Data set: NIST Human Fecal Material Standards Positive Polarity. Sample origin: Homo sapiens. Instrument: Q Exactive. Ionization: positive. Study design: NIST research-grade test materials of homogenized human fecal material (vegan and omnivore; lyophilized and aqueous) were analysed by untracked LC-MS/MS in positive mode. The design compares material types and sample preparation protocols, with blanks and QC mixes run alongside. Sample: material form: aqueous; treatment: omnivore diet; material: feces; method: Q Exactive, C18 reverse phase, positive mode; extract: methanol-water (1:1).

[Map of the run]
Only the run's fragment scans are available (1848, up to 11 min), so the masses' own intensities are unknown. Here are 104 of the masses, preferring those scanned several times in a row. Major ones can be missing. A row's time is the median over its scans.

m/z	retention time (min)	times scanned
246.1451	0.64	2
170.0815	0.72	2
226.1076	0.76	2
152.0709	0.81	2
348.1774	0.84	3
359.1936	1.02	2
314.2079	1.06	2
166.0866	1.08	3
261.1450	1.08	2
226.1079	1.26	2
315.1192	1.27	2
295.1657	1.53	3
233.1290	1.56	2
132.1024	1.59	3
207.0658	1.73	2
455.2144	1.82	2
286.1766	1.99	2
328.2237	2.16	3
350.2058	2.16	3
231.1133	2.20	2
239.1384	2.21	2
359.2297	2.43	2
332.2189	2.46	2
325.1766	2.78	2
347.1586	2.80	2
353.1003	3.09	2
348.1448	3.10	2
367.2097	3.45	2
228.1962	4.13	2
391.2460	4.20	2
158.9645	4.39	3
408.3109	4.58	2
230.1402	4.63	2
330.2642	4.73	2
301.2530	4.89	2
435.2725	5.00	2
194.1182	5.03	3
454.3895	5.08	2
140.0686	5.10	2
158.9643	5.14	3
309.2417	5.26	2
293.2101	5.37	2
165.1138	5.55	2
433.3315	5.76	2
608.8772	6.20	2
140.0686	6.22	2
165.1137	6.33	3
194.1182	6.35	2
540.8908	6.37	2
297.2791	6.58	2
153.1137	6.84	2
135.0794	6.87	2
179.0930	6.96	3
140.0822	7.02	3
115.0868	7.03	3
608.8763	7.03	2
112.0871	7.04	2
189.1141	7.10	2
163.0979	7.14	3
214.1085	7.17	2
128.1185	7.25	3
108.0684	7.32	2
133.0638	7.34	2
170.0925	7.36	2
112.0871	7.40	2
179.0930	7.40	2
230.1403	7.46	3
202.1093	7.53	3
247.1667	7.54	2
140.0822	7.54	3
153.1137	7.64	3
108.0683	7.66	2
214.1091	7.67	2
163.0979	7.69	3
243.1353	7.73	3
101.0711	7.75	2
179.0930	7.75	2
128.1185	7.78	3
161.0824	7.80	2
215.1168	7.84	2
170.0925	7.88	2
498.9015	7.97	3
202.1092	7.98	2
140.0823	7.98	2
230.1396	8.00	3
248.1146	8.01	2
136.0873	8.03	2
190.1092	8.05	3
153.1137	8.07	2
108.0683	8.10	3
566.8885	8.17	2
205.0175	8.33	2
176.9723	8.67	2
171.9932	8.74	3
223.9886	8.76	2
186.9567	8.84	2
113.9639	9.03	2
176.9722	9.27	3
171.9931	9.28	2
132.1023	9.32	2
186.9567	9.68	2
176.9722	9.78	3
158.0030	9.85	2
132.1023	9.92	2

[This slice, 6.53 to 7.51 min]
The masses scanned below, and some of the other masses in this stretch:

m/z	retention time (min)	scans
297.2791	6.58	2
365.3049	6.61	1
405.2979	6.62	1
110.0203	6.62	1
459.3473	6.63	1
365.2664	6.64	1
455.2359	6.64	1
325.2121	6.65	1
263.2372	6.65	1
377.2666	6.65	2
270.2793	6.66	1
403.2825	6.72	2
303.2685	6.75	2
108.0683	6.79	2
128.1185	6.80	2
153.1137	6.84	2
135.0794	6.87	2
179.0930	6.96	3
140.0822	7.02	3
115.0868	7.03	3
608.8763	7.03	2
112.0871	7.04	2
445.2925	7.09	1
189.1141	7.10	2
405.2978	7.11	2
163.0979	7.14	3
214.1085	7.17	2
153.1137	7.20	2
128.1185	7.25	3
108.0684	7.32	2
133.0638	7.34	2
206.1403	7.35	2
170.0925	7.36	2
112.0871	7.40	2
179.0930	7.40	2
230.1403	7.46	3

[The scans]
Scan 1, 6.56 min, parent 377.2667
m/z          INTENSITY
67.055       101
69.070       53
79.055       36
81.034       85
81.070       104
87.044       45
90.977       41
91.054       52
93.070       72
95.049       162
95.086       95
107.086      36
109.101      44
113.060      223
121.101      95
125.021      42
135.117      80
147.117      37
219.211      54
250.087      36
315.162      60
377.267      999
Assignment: Ion C21H38NaO4+, likely [M+Na]+ of C21H38O4; structure open. Confidence 0.82.
Peaks: 377.267: precursor; 219.211: C16H27+ loss of C5H11NaO4; 147.117: C11H15+; 135.117: C10H15+; 125.021: C4H6NaO3+; 121.101: C9H13+; 113.060: C6H9O2+; 109.101: C8H13+; 107.086: C8H11+; 95.086: C7H11+; 95.049: C6H7O+; 93.070: C7H9+; 91.054: C7H7+; 87.044: C4H7O2+; 81.070: C6H9+; 81.034: C5H5O+; 79.055: C6H7+; 69.070: C5H9+; 67.055: C5H7+

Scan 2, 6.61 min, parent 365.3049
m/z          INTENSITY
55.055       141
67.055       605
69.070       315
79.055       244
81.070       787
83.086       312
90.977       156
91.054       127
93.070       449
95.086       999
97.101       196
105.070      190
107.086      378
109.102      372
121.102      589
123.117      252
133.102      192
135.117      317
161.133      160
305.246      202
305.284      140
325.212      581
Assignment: Ion formula C23H41O3+; adduct and structure open. Confidence 1.00.
Peaks: 305.284: C21H37O+ loss of C2H4O2; 161.133: C12H17+; 135.117: C10H15+; 133.102: C10H13+; 123.117: C9H15+; 121.102: C9H13+; 109.102: C8H13+; 107.086: C8H11+; 105.070: C8H9+; 97.101: C7H13+; 95.086: C7H11+; 93.070: C7H9+; 91.054: C7H7+; 83.086: C6H11+; 81.070: C6H9+; 79.055: C6H7+; 69.070: C5H9+; 67.055: C5H7+; 55.055: C4H7+

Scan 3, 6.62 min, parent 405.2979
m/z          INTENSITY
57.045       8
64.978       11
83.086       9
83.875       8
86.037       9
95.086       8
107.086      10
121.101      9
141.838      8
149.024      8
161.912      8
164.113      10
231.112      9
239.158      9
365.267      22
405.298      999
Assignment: Ion formula C23H42NaO4+; adduct and structure open. Another ion of the same compound would help confirm this.

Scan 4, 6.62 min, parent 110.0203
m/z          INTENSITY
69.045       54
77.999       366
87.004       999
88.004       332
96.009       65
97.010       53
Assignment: Likely inorganic or metal-containing ion. Confidence 0.91.

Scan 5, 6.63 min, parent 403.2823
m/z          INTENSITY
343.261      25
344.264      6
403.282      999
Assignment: Best ion formula, uncertain: C23H40NaO4+. This scan alone may not settle the call. Confidence 0.69.
Peaks: 403.282: precursor; 343.261: C21H36NaO2+ loss of C2H4O2
Structure candidates for C23H40O4 [M+Na]+, most likely first: isopersin, CCCCCC=CCC=CCCCCCCCC(=O)CC(CO)OC(C)=O, p=0.14; COC(=O)CC(C)CCC1C(C)(OC(C)=O)CCC2C(C)(C)CCCC21C, p=0.08; not listed, p=0.78

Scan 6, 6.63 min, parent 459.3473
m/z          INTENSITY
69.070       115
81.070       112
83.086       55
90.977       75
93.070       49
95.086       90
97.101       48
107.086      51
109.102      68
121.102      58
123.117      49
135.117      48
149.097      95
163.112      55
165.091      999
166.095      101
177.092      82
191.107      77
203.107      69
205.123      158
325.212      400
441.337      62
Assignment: Ion C29H47O4+, likely [M+H]+ of C29H46O4; structure open. Confidence 0.71.
Peaks: 441.337: C29H45O3+ loss of H2O; 205.123: C13H17O2+; 203.107: C13H15O2+; 191.107: C12H15O2+; 177.092: C11H13O2+; 165.091: C10H13O2+; 163.112: C11H15O+; 149.097: C10H13O+; 135.117: C10H15+; 123.117: C9H15+; 121.102: C9H13+; 109.102: C8H13+; 107.086: C8H11+; 97.101: C7H13+; 95.086: C7H11+; 93.070: C7H9+; 83.086: C6H11+; 81.070: C6H9+; 69.070: C5H9+
Structure candidates for C29H46O4 [M+H]+, most likely first: CC(=CCCC(C)CCCC(C)CCCC1(C)CCc2c(C)c(O)c(C)c(C)c2O1)C(=O)O (in silico), p=0.14; Cc1c(C)c2c(c(C=O)c1O)CCC(C)(C(=O)CCC(C)CCCC(C)CCCC(C)C)O2, p=0.10; not listed, p=0.76

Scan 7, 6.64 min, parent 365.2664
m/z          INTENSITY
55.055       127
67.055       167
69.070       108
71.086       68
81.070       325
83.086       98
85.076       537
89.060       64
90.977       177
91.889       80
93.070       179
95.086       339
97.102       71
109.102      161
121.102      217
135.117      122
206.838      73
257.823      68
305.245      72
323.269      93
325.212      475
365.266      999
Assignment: Ion C20H38NaO4+, likely [M+Na]+ of C20H38O4; structure open. Confidence 0.85.
Peaks: 365.266: precursor; 305.245: C18H34NaO2+ loss of C2H4O2; 135.117: C10H15+; 121.102: C9H13+; 109.102: C8H13+; 97.102: C7H13+; 95.086: C7H11+; 93.070: C7H9+; 83.086: C6H11+; 81.070: C6H9+; 71.086: C5H11+; 69.070: C5H9+; 67.055: C5H7+; 55.055: C4H7+
Structure candidates for C20H38O4 [M+Na]+, most likely first: 12-acetyloxyoctadecanoic acid, CCCCCCC(CCCCCCCCCCC(=O)O)OC(C)=O, p=0.13; 9-acetyloxyoctadecanoic acid, CCCCCCCCCC(CCCCCCCC(=O)O)OC(C)=O, p=0.08; 8-acetyloxyoctadecanoic acid, CCCCCCCCCCC(CCCCCCC(=O)O)OC(C)=O, p=0.05; 10-acetyloxyoctadecanoic acid, CCCCCCCCC(CCCCCCCCC(=O)O)OC(C)=O, p=0.05; not listed, p=0.69

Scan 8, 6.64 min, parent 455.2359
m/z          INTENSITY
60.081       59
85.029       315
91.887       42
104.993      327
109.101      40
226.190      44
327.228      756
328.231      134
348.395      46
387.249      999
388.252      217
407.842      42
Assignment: By mass alone: 85.029 C4H5O2+, 60.081 C3H10N+. No formula scored well. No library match.

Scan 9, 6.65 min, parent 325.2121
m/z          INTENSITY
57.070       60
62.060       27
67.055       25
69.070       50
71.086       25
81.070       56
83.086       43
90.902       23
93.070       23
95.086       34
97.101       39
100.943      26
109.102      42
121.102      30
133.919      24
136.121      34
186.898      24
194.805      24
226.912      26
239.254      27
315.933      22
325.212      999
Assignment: Best ion formula, uncertain: C17H29N2O4+. Confidence 0.57.
Peaks: 325.212: precursor; 121.102: C9H13+; 109.102: C8H13+; 97.101: C7H13+; 95.086: C7H11+; 93.070: C7H9+; 83.086: C6H11+; 81.070: C6H9+; 71.086: C5H11+; 69.070: C5H9+; 67.055: C5H7+; 62.060: C2H8NO+; 57.070: C4H9+

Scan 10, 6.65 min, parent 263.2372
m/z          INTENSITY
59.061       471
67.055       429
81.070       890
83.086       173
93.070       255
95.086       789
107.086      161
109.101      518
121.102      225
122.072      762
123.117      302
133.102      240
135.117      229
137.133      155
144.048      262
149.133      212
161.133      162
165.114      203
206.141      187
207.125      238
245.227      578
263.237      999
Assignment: Ion formula C18H31O+; adduct and structure open. Confidence 1.00.
Peaks: 263.237: precursor; 245.227: C18H29+ loss of H2O; 161.133: C12H17+ loss of C6H14O; 149.133: C11H17+ loss of C7H14O; 137.133: C10H17+ loss of C8H14O; 135.117: C10H15+ loss of C8H16O; 133.102: C10H13+ loss of C8H18O; 123.117: C9H15+ loss of C9H16O; 121.102: C9H13+ loss of C9H18O; 109.101: C8H13+ loss of C10H18O; 107.086: C8H11+ loss of C10H20O; 95.086: C7H11+ loss of C11H20O; 93.070: C7H9+ loss of C11H22O; 83.086: C6H11+ loss of C12H20O; 81.070: C6H9+ loss of C12H22O; 67.055: C5H7+ loss of C13H24O

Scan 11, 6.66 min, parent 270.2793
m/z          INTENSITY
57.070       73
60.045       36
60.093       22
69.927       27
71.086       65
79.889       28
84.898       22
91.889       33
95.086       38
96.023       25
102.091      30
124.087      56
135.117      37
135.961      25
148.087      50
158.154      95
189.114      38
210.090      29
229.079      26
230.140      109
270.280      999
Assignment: Ion C17H36NO+, likely [M+H]+ of C17H35NO; structure open.

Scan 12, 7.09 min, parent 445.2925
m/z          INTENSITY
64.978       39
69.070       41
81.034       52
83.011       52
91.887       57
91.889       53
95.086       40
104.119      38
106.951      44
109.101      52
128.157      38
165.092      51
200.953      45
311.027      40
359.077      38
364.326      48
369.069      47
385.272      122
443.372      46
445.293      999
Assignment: Best ion formula, uncertain: C25H42NaO5+. This scan alone may not settle the call.

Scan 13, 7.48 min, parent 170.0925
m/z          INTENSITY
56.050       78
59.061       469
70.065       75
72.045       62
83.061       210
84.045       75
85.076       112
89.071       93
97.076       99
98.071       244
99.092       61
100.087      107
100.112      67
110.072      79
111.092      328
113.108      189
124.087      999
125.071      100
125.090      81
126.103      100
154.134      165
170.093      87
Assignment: Ion formula C7H12N3O2+; adduct and structure open. Confidence 1.00.
Peaks: 170.093: precursor; 126.103: C6H12N3+ loss of CO2; 125.071: C6H9N2O+ loss of CH3NO; 124.087: C6H10N3+ loss of CH2O2; 111.092: C6H11N2+ loss of CHNO2; 110.072: C5H8N3+ loss of C2H4O2; 100.087: C4H10N3+ loss of C3H2O2; 99.092: C5H11N2+ loss of C2HNO2; 98.071: C4H8N3+ loss of C3H4O2; 97.076: C5H9N2+ loss of C2H3NO2; 89.071: C3H9N2O+ loss of C4H3NO; 85.076: C4H9N2+ loss of C3H3NO2; 84.045: C4H6NO+ loss of C3H6N2O; 83.061: C4H7N2+ loss of C3H5NO2; 72.045: C3H6NO+ loss of C4H6N2O; 70.065: C4H8N+ loss of C3H4N2O2; 59.061: C2H7N2+ loss of C5H5NO2; 56.050: C3H6N+ loss of C4H6N2O2

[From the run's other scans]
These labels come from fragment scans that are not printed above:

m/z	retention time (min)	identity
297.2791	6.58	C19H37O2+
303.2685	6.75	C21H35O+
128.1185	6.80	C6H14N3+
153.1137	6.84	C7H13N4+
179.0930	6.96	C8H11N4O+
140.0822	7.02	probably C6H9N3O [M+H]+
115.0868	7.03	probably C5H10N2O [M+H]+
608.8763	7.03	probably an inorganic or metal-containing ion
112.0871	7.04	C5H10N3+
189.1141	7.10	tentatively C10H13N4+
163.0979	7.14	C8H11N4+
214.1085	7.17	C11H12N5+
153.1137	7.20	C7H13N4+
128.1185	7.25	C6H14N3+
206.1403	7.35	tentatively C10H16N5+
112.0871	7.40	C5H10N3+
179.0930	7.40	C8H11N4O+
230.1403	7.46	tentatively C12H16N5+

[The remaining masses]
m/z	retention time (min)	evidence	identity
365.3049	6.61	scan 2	C23H41O3+
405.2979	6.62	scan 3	probably C23H42NaO4+
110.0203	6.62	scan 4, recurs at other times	probably an inorganic or metal-containing ion (perhaps background, or a peak's tail)
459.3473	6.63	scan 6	probably C29H46O4 [M+H]+
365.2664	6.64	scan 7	probably C20H38O4 [M+Na]+
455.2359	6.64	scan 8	no label
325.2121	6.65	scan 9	tentatively C17H29N2O4+
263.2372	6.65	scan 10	C18H31O+
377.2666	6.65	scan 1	probably C21H38O4 [M+Na]+
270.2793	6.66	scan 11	probably C17H35NO [M+H]+
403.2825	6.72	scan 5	tentatively C23H40NaO4+
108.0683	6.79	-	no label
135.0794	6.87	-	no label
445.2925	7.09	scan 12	tentatively C25H42NaO5+
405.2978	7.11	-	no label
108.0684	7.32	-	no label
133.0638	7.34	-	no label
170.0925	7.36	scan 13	C7H12N3O2+